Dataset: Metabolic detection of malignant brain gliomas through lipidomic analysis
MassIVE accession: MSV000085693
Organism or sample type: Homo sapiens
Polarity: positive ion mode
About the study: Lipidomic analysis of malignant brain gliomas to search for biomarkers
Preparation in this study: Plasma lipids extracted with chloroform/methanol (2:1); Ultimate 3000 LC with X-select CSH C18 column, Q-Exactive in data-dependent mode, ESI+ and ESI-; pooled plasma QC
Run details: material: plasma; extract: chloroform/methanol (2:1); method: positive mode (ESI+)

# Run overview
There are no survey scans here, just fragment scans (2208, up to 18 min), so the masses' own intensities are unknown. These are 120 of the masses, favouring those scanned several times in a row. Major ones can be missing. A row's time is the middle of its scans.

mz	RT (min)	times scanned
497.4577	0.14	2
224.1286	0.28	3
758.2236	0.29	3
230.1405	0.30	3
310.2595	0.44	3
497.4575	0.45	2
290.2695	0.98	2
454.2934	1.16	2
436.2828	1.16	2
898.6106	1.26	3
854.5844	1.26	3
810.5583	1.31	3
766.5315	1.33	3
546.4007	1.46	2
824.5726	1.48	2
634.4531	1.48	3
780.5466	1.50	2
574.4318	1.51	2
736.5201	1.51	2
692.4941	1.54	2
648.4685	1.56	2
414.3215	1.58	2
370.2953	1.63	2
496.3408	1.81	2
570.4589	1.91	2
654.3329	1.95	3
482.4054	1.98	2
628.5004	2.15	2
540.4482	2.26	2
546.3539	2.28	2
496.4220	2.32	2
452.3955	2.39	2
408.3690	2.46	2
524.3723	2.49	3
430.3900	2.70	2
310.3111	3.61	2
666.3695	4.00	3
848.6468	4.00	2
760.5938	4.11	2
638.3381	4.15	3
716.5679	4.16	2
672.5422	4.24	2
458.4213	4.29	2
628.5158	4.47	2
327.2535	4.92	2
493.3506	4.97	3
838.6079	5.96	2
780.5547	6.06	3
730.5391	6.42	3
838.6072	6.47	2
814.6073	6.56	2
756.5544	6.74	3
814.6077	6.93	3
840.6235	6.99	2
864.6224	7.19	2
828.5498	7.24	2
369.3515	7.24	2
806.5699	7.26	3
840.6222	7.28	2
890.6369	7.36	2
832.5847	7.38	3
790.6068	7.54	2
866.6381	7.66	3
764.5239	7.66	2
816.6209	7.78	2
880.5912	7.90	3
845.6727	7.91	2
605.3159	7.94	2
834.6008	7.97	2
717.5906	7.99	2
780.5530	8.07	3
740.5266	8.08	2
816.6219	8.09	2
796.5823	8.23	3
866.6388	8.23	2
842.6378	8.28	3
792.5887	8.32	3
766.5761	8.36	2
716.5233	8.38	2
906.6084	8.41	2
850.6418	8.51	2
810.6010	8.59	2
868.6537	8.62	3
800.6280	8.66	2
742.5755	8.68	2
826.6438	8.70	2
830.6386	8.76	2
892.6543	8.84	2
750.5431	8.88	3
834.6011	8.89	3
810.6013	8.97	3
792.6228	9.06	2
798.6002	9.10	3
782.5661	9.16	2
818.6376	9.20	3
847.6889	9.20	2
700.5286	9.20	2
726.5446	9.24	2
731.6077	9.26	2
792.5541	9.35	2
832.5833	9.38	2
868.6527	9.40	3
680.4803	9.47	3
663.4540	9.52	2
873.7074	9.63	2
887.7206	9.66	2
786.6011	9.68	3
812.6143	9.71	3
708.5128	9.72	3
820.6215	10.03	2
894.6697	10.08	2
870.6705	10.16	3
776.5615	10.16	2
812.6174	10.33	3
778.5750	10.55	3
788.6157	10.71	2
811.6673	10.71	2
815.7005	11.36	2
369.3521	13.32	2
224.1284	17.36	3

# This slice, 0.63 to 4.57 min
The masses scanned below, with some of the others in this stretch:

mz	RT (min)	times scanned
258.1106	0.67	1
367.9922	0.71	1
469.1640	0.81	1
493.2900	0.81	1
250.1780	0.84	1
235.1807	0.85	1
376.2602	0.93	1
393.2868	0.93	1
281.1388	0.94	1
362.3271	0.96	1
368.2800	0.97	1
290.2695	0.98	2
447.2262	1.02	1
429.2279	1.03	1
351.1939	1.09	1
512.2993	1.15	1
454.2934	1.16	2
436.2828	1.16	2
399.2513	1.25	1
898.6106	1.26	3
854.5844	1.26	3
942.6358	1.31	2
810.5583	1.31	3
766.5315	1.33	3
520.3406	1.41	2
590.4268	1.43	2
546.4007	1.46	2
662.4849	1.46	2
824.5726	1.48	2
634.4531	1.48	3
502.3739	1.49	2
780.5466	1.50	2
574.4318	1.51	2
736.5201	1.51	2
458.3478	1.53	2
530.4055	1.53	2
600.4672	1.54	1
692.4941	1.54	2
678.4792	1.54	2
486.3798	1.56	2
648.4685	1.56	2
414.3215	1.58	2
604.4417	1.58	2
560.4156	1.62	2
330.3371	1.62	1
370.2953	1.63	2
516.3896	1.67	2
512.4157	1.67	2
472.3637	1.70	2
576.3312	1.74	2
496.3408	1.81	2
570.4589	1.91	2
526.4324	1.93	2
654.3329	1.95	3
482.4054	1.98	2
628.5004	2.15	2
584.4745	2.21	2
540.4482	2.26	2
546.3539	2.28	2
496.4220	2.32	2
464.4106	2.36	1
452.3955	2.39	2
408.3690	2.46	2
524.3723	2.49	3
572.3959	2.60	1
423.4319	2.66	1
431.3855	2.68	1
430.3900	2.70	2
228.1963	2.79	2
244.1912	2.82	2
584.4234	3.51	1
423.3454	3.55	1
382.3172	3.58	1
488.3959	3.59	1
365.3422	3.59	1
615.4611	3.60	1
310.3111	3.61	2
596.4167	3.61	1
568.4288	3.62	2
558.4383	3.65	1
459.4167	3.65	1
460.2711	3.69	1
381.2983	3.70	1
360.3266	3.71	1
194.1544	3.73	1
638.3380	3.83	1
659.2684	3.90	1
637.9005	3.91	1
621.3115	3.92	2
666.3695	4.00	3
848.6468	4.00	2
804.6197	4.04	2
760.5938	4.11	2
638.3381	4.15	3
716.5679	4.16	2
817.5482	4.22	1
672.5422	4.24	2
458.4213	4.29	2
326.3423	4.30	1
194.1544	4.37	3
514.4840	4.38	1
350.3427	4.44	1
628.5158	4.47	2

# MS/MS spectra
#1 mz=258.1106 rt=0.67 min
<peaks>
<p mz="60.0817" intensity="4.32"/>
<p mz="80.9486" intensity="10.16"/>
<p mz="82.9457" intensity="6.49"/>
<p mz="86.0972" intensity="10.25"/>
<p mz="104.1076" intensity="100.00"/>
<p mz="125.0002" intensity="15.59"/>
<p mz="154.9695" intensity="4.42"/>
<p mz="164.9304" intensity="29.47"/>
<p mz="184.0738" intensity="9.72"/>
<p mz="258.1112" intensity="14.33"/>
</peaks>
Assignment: Composition C8H21NO6P+; not identified further. Estimated probability 1.00. Likely class: Glycerophospholipids.
Peak assignments: m/z 60.0817 C3H10N+; m/z 86.0972 C5H12N+; m/z 104.1076 C5H14NO+; m/z 125.0002 C2H6O4P+; m/z 184.0738 C5H15NO4P+; m/z 258.1112 precursor

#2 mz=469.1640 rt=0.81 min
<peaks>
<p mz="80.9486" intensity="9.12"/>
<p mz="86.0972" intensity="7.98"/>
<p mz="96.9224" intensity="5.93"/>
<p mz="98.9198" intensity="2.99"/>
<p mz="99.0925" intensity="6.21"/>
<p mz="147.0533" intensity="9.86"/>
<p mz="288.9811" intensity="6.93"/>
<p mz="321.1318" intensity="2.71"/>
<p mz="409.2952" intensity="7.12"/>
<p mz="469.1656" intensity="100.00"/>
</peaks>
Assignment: Fragments with one fitting formula: 99.0925 C5H11N2+, 86.0972 C5H12N+. Often a marker: 86.0972 (leucine or isoleucine immonium); isomers are possible. No formula scored well. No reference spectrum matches.

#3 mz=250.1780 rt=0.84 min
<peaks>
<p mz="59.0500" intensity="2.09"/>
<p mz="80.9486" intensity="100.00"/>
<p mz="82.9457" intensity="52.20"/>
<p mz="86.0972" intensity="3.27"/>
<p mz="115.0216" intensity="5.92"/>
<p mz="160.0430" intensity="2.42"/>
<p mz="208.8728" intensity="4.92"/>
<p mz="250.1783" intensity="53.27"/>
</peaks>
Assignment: Composition C13H25NNaO2+; not identified further. This ion alone may not settle the call. Some main peaks are unassigned, so the spectrum may be mixed.

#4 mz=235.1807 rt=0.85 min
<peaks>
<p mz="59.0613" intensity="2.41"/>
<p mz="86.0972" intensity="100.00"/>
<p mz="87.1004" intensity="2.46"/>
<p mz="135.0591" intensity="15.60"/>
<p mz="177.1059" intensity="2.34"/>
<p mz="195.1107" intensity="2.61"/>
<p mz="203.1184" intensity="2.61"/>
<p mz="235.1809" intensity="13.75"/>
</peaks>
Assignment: Likely formula C14H22N2O ([M+H]+, ion C14H23N2O+). Estimated probability 0.99.
Peak assignments: m/z 86.0972 C5H12N+; m/z 235.1809 precursor

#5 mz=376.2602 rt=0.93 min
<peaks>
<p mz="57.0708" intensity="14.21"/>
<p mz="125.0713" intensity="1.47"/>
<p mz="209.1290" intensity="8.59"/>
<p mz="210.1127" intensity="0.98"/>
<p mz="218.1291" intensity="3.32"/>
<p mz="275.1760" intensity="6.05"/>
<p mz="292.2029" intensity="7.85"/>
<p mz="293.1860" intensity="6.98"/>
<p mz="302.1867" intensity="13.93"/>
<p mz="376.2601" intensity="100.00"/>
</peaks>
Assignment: Composition C21H34N3O3+; not identified further. Estimated probability 0.97. Likely class: Benzene and substituted derivatives.
Peak assignments: m/z 57.0708 C4H9+; m/z 125.0713 C6H9N2O+; m/z 209.1290 C11H17N2O2+; m/z 210.1127 C11H16NO3+; m/z 218.1291 C12H16N3O+; m/z 275.1760 C16H23N2O2+; m/z 292.2029 C16H26N3O2+; m/z 302.1867 C17H24N3O2+; m/z 376.2601 precursor

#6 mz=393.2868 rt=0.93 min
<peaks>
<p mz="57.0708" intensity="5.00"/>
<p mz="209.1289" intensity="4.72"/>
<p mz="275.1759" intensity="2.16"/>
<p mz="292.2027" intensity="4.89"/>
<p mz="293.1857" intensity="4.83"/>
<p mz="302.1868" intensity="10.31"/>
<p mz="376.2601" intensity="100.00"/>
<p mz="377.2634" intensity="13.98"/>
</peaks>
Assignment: Tentatively CC(C)(C)C(=O)Nc1cc(NC(=O)C(C)(C)C)cc(NC(=O)C(C)(C)C)c1 (C21H33N3O3, [M+NH4]+). Estimated probability 0.67. Likely class: Benzene and substituted derivatives.
Ranked candidates for C21H33N3O3 [M+NH4]+: CC(C)(C)C(=O)Nc1cc(NC(=O)C(C)(C)C)cc(NC(=O)C(C)(C)C)c1 (0.67); N-[3,5-bis(2-methylbutanoylamino)phenyl]-2-methylbutanamide, CCC(C)C(=O)Nc1cc(NC(=O)C(C)CC)cc(NC(=O)C(C)CC)c1 (0.05); none of these (0.28)
Peak assignments: m/z 57.0708 C4H9+; m/z 209.1289 C11H17N2O2+; m/z 292.2027 C16H26N3O2+; m/z 376.2601 C21H34N3O3+

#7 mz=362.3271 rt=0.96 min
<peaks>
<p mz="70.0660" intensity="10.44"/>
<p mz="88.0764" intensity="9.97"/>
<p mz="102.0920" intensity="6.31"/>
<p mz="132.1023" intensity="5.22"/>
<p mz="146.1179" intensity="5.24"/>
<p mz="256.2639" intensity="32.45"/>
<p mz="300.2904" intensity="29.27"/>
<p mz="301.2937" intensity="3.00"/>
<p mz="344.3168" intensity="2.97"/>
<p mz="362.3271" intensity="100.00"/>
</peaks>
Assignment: Composition C20H44NO4+; not identified further. Estimated probability 1.00.
Peak assignments: m/z 70.0660 C4H8N+; m/z 88.0764 C4H10NO+; m/z 102.0920 C5H12NO+; m/z 132.1023 C6H14NO2+; m/z 146.1179 C7H16NO2+; m/z 256.2639 C16H34NO+; m/z 300.2904 C18H38NO2+; m/z 344.3168 C20H42NO3+; m/z 362.3271 precursor

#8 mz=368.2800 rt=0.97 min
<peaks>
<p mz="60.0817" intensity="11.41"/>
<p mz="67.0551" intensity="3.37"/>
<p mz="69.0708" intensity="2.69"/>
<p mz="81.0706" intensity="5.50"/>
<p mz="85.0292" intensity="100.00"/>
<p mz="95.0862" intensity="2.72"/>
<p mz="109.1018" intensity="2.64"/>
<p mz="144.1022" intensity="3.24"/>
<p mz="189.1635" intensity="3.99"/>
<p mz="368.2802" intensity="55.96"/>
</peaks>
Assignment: Composition C21H38NO4+; not identified further. Estimated probability 1.00. Likely class: Fatty Acyls.
Peak assignments: m/z 60.0817 C3H10N+; m/z 81.0706 C6H9+; m/z 85.0292 C4H5O2+; m/z 368.2802 precursor

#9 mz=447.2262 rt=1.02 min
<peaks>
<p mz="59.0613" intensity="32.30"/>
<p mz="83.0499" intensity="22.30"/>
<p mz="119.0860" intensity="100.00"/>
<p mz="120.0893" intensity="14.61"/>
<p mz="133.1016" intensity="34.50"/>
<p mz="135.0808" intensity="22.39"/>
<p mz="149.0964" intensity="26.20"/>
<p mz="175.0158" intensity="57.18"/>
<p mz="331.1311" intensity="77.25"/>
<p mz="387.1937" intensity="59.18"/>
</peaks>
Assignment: Fragments with one fitting formula: 133.1016 C10H13+, 119.0860 C9H11+, 83.0499 C5H7O+, 59.0613 C2H7N2+. Candidate ion formulas, none certain: C25H32N2NaO4+ 0.08. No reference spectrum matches.

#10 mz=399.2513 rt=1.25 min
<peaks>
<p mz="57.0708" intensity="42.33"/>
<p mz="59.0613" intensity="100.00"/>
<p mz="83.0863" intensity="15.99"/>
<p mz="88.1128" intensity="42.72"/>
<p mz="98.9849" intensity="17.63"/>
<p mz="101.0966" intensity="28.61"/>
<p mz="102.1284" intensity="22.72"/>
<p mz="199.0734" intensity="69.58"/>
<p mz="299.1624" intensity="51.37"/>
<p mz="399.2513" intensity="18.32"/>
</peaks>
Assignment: Best ion formula, uncertain: C18H40O7P+. Estimated probability 0.80. Likely class: Organic phosphoric acids and derivatives. A better scan would help confirm this.
Peak assignments: m/z 57.0708 C4H9+; m/z 83.0863 C6H11+; m/z 98.9849 H4O4P+; m/z 101.0966 C6H13O+; m/z 199.0734 C6H16O5P+; m/z 299.1624 C12H28O6P+; m/z 399.2513 precursor

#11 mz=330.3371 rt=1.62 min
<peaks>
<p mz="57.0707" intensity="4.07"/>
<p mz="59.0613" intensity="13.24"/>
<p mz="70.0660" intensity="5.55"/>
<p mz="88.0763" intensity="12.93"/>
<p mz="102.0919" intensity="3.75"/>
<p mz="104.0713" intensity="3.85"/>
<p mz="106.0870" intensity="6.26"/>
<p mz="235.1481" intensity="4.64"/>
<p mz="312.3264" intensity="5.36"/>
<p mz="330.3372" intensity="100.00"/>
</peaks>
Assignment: Composition C20H44NO2+; not identified further. Estimated probability 1.00.
Peak assignments: m/z 57.0707 C4H9+; m/z 312.3264 C20H42NO+; m/z 330.3372 precursor

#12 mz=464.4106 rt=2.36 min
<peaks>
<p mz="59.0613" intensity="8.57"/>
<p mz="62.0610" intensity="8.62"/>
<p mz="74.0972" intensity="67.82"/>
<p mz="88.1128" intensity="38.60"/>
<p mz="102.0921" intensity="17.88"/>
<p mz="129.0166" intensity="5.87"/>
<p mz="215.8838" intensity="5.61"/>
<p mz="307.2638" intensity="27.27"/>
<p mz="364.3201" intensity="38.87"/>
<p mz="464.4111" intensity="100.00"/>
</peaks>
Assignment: Fragments with one fitting formula: 102.0921 C5H12NO+, 88.1128 C5H14N+, 74.0972 C4H12N+, 62.0610 C2H8NO+, 59.0613 C2H7N2+. No formula scored well. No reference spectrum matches.

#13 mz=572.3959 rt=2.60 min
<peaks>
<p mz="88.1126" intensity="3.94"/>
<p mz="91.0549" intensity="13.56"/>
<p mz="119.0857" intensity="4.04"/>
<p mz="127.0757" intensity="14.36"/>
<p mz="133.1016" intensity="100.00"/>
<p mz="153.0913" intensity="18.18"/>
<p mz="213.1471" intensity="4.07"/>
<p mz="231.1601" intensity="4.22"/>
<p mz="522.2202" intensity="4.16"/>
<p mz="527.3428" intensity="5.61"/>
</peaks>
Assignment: Likely formula C34H50O6 ([M+NH4]+, ion C34H54NO6+). Estimated probability 0.87.
Peak assignments: m/z 91.0549 C7H7+; m/z 119.0857 C9H11+; m/z 127.0757 C7H11O2+; m/z 133.1016 C10H13+; m/z 153.0913 C9H13O2+; m/z 231.1601 C12H23O4+

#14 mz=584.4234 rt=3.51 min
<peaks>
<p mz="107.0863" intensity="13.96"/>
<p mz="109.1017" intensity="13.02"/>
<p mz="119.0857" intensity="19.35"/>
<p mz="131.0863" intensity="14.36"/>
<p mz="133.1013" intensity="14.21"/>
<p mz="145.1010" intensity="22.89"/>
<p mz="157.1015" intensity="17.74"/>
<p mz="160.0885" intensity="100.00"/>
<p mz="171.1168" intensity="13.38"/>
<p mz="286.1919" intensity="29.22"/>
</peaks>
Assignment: Fragments with one fitting formula: 157.1015 C12H13+, 133.1013 C10H13+, 131.0863 C10H11+, 119.0857 C9H11+, 109.1017 C8H13+, 107.0863 C8H11+. No formula scored well. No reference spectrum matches.

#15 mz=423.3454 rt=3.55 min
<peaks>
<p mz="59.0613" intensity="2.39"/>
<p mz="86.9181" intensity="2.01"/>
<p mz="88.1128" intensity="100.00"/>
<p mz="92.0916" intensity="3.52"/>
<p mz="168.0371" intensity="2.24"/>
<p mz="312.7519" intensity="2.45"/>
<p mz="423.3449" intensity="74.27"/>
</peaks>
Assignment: Fragments with one fitting formula: 88.1128 C5H14N+. No formula scored well. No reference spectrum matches.

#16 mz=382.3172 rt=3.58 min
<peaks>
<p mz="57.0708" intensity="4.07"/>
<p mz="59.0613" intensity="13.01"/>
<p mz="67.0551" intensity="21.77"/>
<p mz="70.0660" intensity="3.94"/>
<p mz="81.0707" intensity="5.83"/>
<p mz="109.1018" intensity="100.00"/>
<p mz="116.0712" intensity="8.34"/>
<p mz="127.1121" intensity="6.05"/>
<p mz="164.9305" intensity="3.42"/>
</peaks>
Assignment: Fragments with one fitting formula: 116.0712 C5H10NO2+, 109.1018 C8H13+, 81.0707 C6H9+, 67.0551 C5H7+, 59.0613 C2H7N2+. No formula scored well. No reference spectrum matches.

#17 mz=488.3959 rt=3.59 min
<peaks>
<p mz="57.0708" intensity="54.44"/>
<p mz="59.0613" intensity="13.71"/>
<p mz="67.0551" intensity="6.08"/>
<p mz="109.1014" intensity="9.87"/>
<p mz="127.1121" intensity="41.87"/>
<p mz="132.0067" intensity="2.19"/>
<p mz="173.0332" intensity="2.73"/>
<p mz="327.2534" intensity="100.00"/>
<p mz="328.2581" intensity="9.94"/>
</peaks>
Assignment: Best ion formula, uncertain: C27H54NO6+.
Peak assignments: m/z 57.0708 C4H9+; m/z 67.0551 C5H7+; m/z 109.1014 C8H13+; m/z 127.1121 C8H15O+; m/z 327.2534 C19H35O4+

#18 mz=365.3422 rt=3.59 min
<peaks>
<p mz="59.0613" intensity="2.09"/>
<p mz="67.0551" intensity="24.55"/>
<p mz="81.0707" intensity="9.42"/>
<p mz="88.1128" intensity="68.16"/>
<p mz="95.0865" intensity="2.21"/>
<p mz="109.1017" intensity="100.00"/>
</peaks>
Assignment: Best ion formula, uncertain: C24H45O2+. This ion alone may not settle the call. Estimated probability 0.76.
Peak assignments: m/z 67.0551 C5H7+; m/z 81.0707 C6H9+; m/z 109.1017 C8H13+

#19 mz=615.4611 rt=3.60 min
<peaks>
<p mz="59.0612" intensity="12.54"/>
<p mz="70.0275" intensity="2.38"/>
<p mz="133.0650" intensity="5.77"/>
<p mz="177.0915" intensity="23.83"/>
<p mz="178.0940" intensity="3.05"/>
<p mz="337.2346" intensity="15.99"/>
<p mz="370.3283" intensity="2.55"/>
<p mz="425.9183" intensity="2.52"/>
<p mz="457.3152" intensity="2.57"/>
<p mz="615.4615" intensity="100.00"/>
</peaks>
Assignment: Best ion formula, uncertain: C36H64NaO6+. A better scan would help confirm this.

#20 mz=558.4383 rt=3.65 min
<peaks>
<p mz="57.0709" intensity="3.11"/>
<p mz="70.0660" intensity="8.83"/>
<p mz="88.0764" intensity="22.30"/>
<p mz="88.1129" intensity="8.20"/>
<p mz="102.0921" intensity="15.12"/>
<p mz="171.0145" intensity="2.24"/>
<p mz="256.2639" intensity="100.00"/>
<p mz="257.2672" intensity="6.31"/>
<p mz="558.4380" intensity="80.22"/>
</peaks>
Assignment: Best ion formula, uncertain: C31H60NO7+. A better scan would help confirm this. Estimated probability 0.84.
Peak assignments: m/z 256.2639 C16H34NO+; m/z 558.4380 precursor

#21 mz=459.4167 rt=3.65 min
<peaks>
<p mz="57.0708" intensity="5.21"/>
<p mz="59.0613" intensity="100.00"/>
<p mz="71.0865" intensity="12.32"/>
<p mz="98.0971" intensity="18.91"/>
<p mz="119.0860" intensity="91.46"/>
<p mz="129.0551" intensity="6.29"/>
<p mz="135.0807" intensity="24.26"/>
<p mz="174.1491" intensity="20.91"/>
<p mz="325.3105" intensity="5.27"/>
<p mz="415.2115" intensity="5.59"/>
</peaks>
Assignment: Fragments with one fitting formula: 129.0551 C6H9O3+, 119.0860 C9H11+, 98.0971 C6H12N+, 71.0865 C5H11+, 59.0613 C2H7N2+, 57.0708 C4H9+. Candidate ion formulas, none certain: C26H55N2O4+ 0.44. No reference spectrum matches.

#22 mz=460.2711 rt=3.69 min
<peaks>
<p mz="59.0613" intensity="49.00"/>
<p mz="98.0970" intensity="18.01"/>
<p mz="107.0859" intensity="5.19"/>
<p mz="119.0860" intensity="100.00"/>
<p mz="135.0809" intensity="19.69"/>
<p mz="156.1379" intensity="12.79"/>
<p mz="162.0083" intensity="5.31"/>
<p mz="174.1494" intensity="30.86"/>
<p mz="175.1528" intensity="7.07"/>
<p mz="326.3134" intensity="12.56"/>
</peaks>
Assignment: Fragments with one fitting formula: 135.0809 C9H11O+, 119.0860 C9H11+, 107.0859 C8H11+, 98.0970 C6H12N+, 59.0613 C2H7N2+. Candidate ion formulas, none certain: C27H34N5O2+ 0.15. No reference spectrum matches.

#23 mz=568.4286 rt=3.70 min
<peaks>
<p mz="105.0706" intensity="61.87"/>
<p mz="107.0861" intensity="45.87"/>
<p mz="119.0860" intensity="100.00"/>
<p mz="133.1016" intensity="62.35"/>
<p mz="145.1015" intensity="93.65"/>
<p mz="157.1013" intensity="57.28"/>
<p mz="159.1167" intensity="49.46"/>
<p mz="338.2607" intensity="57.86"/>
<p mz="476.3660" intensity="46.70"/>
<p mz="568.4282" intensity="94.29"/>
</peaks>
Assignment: Fragments with one fitting formula: 157.1013 C12H13+, 145.1015 C11H13+, 133.1016 C10H13+, 119.0860 C9H11+, 107.0861 C8H11+, 105.0706 C8H9+. No formula scored well. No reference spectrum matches.

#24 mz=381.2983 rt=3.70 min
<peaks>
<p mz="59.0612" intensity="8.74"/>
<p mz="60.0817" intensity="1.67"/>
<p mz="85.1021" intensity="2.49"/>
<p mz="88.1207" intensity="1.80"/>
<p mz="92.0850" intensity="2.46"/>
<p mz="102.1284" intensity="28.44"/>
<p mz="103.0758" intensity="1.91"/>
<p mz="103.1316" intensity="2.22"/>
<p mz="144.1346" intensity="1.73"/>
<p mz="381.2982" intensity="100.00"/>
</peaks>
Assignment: Composition C21H42NaO4+; not identified further. This ion alone may not settle the call.

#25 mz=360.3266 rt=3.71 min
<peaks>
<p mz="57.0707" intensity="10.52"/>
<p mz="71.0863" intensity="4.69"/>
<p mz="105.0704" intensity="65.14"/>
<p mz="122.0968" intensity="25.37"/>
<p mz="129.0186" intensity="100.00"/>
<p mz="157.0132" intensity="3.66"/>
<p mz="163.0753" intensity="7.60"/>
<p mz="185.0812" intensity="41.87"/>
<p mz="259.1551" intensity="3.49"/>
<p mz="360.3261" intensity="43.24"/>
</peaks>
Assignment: Composition C24H42NO+; not identified further.

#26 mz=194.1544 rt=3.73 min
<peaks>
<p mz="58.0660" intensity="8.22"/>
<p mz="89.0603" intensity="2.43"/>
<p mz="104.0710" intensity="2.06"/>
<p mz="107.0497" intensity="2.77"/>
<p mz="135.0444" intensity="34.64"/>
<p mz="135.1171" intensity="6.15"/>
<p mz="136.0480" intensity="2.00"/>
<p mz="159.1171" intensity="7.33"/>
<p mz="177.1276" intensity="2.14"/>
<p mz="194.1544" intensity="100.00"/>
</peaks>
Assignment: Likely formula C12H19NO ([M+H]+, ion C12H20NO+).

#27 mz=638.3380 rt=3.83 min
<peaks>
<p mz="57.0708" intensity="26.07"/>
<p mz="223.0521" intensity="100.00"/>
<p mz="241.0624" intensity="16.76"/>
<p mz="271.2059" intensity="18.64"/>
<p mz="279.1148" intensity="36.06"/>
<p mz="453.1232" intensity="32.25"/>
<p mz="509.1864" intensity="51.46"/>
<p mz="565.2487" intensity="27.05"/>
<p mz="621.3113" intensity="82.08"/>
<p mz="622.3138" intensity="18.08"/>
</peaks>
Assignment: Tentatively CC(C)(C)c1ccc(OP2OCC3(CO2)COP(=O)(Oc2ccc(C(C)(C)C)cc2C(C)(C)C)OC3)c(C(C)(C)C)c1 (C33H50O7P2, [M+NH4]+). Estimated probability 0.55.
Ranked candidates for C33H50O7P2 [M+NH4]+: CC(C)(C)c1ccc(OP2OCC3(CO2)COP(=O)(Oc2ccc(C(C)(C)C)cc2C(C)(C)C)OC3)c(C(C)(C)C)c1 (0.55); none of these (0.45)
Peak assignments: m/z 57.0708 C4H9+; m/z 223.0521 C11H12O3P+; m/z 271.2059 C19H27O+; m/z 279.1148 C15H20O3P+; m/z 453.1232 C21H27O7P2+; m/z 509.1864 C25H35O7P2+; m/z 565.2487 C29H43O7P2+; m/z 621.3113 C33H51O7P2+

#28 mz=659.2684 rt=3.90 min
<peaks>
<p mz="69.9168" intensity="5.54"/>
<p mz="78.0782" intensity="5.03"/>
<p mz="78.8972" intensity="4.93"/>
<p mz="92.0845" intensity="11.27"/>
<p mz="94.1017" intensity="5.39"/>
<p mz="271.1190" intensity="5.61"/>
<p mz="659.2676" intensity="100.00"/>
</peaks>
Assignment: Comes out with scan 27, and together they fit one molecule, C33H50O7P2, as [M+NH4]+ there and [M+K]+ here. That would make the ion C33H50KO7P2+.

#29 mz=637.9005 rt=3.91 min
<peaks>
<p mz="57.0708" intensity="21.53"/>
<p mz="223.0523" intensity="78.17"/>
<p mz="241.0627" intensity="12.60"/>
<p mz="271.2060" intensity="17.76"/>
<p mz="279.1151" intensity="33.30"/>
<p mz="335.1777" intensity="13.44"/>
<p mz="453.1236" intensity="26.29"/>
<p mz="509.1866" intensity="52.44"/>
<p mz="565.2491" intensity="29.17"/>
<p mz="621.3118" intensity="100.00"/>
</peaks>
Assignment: Fragments with one fitting formula: 57.0708 C4H9+. No formula scored well. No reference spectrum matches.

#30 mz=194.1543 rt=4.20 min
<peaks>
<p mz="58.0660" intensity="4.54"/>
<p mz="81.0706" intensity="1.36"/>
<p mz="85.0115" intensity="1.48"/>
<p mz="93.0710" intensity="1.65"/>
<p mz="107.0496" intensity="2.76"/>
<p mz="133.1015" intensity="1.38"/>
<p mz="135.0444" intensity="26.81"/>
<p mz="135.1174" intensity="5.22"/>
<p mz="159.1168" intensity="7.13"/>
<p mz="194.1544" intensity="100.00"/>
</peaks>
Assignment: Likely formula C12H19NO ([M+H]+, ion C12H20NO+).

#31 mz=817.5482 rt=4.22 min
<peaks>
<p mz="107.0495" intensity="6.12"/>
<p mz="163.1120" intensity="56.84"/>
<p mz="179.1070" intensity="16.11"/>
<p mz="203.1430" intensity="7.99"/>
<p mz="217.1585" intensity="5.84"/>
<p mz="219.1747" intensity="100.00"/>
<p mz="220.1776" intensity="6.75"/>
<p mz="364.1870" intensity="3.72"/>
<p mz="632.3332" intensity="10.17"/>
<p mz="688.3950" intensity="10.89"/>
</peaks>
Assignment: Best ion formula, uncertain: C48H73N4O7+. Estimated probability 0.67.
Ranked candidates for C48H69N3O7 [M+NH4]+: CC(C)(C)c1cc(Cn2c(=O)n(Cc3cc(C(C)(C)C)c(O)c(C(C)(C)C)c3)c(=O)n(Cc3cc(C(C)(C)C)c(O)c(C(C)(C)CO)c3)c2=O)cc(C(C)(C)C)c1O (in silico) (0.07); CC(C)(C)c1cc(Cn2c(=O)n(Cc3cc(C(C)(C)C)c(O)c(C(C)(C)C)c3)c(=O)n(Cc3cc(C(C)(C)C)c(O)c(C(C)(C)C)c3O)c2=O)cc(C(C)(C)C)c1O (in silico) (0.05); CC(C)(C)c1cc(Cn2c(=O)n(Cc3cc(C(C)(C)C)c(O)c(C(C)(C)C)c3)c(=O)n(C(O)c3cc(C(C)(C)C)c(O)c(C(C)(C)C)c3)c2=O)cc(C(C)(C)C)c1O (in silico) (0.04); none of these (0.84)
Peak assignments: m/z 107.0495 C7H7O+; m/z 163.1120 C11H15O+; m/z 179.1070 C11H15O2+; m/z 219.1747 C15H23O+

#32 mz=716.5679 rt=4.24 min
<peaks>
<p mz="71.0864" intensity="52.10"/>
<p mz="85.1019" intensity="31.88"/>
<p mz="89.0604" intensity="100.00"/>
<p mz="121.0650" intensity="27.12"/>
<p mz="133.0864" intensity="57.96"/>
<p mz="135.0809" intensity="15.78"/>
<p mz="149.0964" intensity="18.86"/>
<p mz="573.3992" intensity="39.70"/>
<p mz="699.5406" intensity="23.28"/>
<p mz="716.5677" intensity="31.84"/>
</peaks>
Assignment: [M+NH4]+ of C40H74O9; a weak lead is CCCCCCCCCCCCCCCCCCc1ccc(OCCOCCOCCOCCOCCOCCOCCOCCO)cc1 or something close to it. Estimated probability 0.52. Likely class: Phenol ethers.
Ranked candidates for C40H74O9 [M+NH4]+: CCCCCCCCCCCCCCCCCCc1ccc(OCCOCCOCCOCCOCCOCCOCCOCCO)cc1 (0.12); none of these (0.88)
Peak assignments: m/z 71.0864 C5H11+; m/z 85.1019 C6H13+; m/z 121.0650 C8H9O+; m/z 135.0809 C9H11O+; m/z 149.0964 C10H13O+; m/z 716.5677 precursor

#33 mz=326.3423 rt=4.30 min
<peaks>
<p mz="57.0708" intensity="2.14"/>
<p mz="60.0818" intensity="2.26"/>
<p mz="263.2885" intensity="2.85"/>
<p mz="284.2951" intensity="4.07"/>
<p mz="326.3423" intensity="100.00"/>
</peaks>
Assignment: Likely formula C21H43NO ([M+H]+, ion C21H44NO+). Estimated probability 0.74.
Ranked candidates for C21H43NO [M+H]+: N-propyloctadecanamide, CCCCCCCCCCCCCCCCCC(=O)NCCC (0.33); N-propan-2-yloctadecanamide, CCCCCCCCCCCCCCCCCC(=O)NC(C)C (0.15); none of these (0.52)
Peak assignments: m/z 57.0708 C4H9+; m/z 60.0818 C3H10N+; m/z 284.2951 C18H38NO+; m/z 326.3423 precursor

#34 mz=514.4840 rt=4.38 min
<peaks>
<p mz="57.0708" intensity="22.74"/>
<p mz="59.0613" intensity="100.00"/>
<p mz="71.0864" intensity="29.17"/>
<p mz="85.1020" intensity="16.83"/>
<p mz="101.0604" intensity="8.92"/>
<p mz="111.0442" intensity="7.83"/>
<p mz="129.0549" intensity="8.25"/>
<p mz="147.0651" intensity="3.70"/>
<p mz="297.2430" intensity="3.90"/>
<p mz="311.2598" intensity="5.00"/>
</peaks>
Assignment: Composition C31H64NO4+; not identified further. This ion alone may not settle the call. Some main peaks are unassigned, so the spectrum may be mixed.

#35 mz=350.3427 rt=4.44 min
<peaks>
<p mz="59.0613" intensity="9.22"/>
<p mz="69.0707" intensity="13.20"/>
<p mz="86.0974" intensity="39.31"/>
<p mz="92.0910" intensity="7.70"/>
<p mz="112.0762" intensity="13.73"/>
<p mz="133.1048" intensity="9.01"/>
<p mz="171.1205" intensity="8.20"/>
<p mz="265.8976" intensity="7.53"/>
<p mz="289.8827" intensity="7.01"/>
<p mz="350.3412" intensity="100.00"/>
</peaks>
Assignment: Candidate ion formulas, none certain: C23H44NO+ 0.64. The first would be C23H43NO as [M+H]+. Assuming C23H44NO+: assigned ions: 112.0762 C6H10NO+, 86.0974 C5H12N+, 69.0707 C5H9+. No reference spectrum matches.

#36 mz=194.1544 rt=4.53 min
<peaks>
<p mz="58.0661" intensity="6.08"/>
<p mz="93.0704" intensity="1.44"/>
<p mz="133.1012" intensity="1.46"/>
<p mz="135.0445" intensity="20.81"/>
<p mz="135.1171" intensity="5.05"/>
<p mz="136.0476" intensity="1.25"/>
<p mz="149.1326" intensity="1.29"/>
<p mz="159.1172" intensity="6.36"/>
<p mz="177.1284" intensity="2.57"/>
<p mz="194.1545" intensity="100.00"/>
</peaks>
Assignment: Likely formula C12H19NO ([M+H]+, ion C12H20NO+).

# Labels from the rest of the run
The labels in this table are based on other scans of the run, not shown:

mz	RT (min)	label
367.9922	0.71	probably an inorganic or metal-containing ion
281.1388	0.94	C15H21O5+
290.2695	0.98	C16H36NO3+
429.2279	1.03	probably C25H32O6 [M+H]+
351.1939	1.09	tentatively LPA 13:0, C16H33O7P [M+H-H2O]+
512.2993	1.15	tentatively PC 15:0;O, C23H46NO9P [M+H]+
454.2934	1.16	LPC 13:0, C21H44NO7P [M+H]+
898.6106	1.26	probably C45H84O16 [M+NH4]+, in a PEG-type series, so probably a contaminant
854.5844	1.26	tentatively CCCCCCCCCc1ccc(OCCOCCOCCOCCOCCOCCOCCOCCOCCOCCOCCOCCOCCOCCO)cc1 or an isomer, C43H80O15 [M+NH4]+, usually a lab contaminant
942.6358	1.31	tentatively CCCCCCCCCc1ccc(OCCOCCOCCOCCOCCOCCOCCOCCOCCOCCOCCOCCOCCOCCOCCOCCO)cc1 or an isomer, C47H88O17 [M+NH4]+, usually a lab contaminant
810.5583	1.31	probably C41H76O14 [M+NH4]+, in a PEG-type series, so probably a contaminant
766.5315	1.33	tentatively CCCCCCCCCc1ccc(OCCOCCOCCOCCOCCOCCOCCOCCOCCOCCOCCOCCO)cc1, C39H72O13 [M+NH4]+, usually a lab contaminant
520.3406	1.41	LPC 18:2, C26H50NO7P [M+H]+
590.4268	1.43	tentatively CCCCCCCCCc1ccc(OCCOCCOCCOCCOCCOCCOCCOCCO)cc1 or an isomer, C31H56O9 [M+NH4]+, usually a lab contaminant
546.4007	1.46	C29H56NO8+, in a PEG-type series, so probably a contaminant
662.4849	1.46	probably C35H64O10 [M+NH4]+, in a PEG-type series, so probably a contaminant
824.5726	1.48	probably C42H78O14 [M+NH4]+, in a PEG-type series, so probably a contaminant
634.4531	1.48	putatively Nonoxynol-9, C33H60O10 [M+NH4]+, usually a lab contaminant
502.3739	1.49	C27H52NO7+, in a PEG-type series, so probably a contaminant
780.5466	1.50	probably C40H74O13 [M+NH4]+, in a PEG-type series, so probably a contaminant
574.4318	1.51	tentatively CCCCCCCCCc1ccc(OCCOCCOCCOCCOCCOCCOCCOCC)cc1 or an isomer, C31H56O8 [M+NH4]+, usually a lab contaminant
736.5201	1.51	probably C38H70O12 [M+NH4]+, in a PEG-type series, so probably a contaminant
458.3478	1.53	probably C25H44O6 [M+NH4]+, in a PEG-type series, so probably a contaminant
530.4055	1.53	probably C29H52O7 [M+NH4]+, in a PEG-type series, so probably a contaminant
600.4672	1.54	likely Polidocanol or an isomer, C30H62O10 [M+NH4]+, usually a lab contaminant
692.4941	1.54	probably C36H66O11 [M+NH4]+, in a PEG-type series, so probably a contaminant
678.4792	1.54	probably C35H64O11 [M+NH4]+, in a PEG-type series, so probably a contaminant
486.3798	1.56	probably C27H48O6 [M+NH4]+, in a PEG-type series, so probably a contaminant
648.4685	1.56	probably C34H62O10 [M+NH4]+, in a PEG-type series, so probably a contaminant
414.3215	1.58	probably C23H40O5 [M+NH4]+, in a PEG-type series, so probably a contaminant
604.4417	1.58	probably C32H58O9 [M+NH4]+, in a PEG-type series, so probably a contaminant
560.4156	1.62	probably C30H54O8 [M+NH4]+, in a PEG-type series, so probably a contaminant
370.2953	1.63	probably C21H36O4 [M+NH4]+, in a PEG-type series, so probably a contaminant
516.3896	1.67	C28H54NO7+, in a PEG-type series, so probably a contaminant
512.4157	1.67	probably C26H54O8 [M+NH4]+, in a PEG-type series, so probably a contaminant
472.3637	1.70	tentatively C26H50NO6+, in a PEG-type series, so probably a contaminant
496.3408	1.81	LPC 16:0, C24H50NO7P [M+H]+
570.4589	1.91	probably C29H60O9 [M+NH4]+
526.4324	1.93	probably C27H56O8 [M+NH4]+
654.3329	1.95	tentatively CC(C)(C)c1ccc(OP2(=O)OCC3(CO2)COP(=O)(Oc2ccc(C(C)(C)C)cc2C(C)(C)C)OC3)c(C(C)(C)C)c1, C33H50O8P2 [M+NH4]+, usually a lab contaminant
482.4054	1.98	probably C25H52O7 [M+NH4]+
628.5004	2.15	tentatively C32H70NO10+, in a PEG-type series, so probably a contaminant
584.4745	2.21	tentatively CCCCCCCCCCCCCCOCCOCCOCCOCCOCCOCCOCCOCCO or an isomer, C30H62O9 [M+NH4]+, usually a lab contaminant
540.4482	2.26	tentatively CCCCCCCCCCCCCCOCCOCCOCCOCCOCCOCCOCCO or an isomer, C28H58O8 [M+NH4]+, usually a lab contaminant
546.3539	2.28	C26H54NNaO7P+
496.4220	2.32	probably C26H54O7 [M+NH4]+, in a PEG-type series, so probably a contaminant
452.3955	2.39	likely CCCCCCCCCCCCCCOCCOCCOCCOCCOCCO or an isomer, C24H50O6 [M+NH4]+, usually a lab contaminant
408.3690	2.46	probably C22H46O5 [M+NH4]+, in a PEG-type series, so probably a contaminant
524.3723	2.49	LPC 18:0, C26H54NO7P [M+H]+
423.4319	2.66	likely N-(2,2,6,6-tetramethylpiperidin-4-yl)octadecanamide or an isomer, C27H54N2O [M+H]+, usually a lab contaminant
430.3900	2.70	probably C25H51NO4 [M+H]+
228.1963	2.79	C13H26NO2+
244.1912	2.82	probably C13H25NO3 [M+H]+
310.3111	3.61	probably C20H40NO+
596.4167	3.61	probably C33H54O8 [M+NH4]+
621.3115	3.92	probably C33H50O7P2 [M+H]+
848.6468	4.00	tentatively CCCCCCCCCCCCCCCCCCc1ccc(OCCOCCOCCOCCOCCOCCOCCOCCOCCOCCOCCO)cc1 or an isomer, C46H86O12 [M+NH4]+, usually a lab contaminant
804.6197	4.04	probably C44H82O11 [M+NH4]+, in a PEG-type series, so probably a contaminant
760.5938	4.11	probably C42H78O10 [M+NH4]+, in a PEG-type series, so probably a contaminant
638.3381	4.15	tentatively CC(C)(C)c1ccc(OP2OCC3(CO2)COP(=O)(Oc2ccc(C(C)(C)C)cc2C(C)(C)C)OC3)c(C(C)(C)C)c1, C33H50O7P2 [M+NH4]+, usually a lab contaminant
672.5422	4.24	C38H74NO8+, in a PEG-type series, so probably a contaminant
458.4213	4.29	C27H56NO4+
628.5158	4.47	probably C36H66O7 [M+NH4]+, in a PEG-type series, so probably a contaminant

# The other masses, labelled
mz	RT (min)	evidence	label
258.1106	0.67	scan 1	C8H21NO6P+
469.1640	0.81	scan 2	unknown
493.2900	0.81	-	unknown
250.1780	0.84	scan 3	probably C13H25NNaO2+ (the spectrum may be mixed)
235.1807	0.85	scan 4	probably C14H22N2O [M+H]+
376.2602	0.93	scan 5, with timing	probably [M+H]+ of the molecule that gives 393.2868 (C21H33N3O3), usually a lab contaminant
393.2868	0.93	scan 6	tentatively CC(C)(C)C(=O)Nc1cc(NC(=O)C(C)(C)C)cc(NC(=O)C(C)(C)C)c1, C21H33N3O3 [M+NH4]+, usually a lab contaminant
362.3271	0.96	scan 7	C20H44NO4+
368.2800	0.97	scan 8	C21H38NO4+
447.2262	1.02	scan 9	unknown
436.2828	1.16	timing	probably [M+H-H2O]+ of the molecule that gives 454.2934 (LPC 13:0)
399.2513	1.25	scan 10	tentatively C18H40O7P+
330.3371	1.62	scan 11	C20H44NO2+
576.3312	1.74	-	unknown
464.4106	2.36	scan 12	unknown
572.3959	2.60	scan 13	probably C34H50O6 [M+NH4]+
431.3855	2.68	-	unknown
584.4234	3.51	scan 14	unknown
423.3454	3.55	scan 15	unknown
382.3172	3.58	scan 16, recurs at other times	unknown (perhaps background, or a peak's tail)
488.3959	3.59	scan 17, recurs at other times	tentatively C27H54NO6+ (perhaps background, or a peak's tail)
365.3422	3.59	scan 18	tentatively C24H45O2+
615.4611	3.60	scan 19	tentatively C36H64NaO6+
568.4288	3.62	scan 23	unknown
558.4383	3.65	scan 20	tentatively C31H60NO7+
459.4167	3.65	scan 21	unknown
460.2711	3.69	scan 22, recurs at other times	unknown (perhaps background, or a peak's tail)
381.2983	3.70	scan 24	probably C21H42NaO4+
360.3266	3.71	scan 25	probably C24H42NO+
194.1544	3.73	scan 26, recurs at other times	probably C12H19NO [M+H]+ (perhaps background, or a peak's tail)
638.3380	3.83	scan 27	tentatively CC(C)(C)c1ccc(OP2OCC3(CO2)COP(=O)(Oc2ccc(C(C)(C)C)cc2C(C)(C)C)OC3)c(C(C)(C)C)c1, C33H50O7P2 [M+NH4]+, usually a lab contaminant
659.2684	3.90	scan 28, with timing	probably [M+K]+ of the molecule that gives 638.3380 (C33H50O7P2), usually a lab contaminant
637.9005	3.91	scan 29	unknown
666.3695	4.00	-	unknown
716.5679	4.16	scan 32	tentatively CCCCCCCCCCCCCCCCCCc1ccc(OCCOCCOCCOCCOCCOCCOCCOCCO)cc1 or an isomer, C40H74O9 [M+NH4]+, usually a lab contaminant
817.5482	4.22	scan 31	tentatively C48H73N4O7+
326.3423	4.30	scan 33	probably C21H43NO [M+H]+
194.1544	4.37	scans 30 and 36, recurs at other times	probably C12H19NO [M+H]+ (perhaps background, or a peak's tail)
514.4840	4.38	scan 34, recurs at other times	probably C31H64NO4+ (the spectrum may be mixed) (perhaps background, or a peak's tail)
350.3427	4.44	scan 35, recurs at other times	unknown (perhaps background, or a peak's tail)

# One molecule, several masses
- At 0.93 min, 2 masses probably come from one molecule, tentatively CC(C)(C)C(=O)Nc1cc(NC(=O)C(C)(C)C)cc(NC(=O)C(C)(C)C)c1 (C21H33N3O3), usually a lab contaminant: 393.2868 [M+NH4]+ and 376.2602 [M+H]+.
- At 1.16 min, 2 masses probably come from one molecule, LPC 13:0 (C21H44NO7P): 454.2934 [M+H]+ and 436.2828 [M+H-H2O]+.
- At 3.83 min, 2 masses probably come from one molecule, tentatively CC(C)(C)c1ccc(OP2OCC3(CO2)COP(=O)(Oc2ccc(C(C)(C)C)cc2C(C)(C)C)OC3)c(C(C)(C)C)c1 (C33H50O7P2), usually a lab contaminant: 638.3380 [M+NH4]+ and 659.2684 [M+K]+.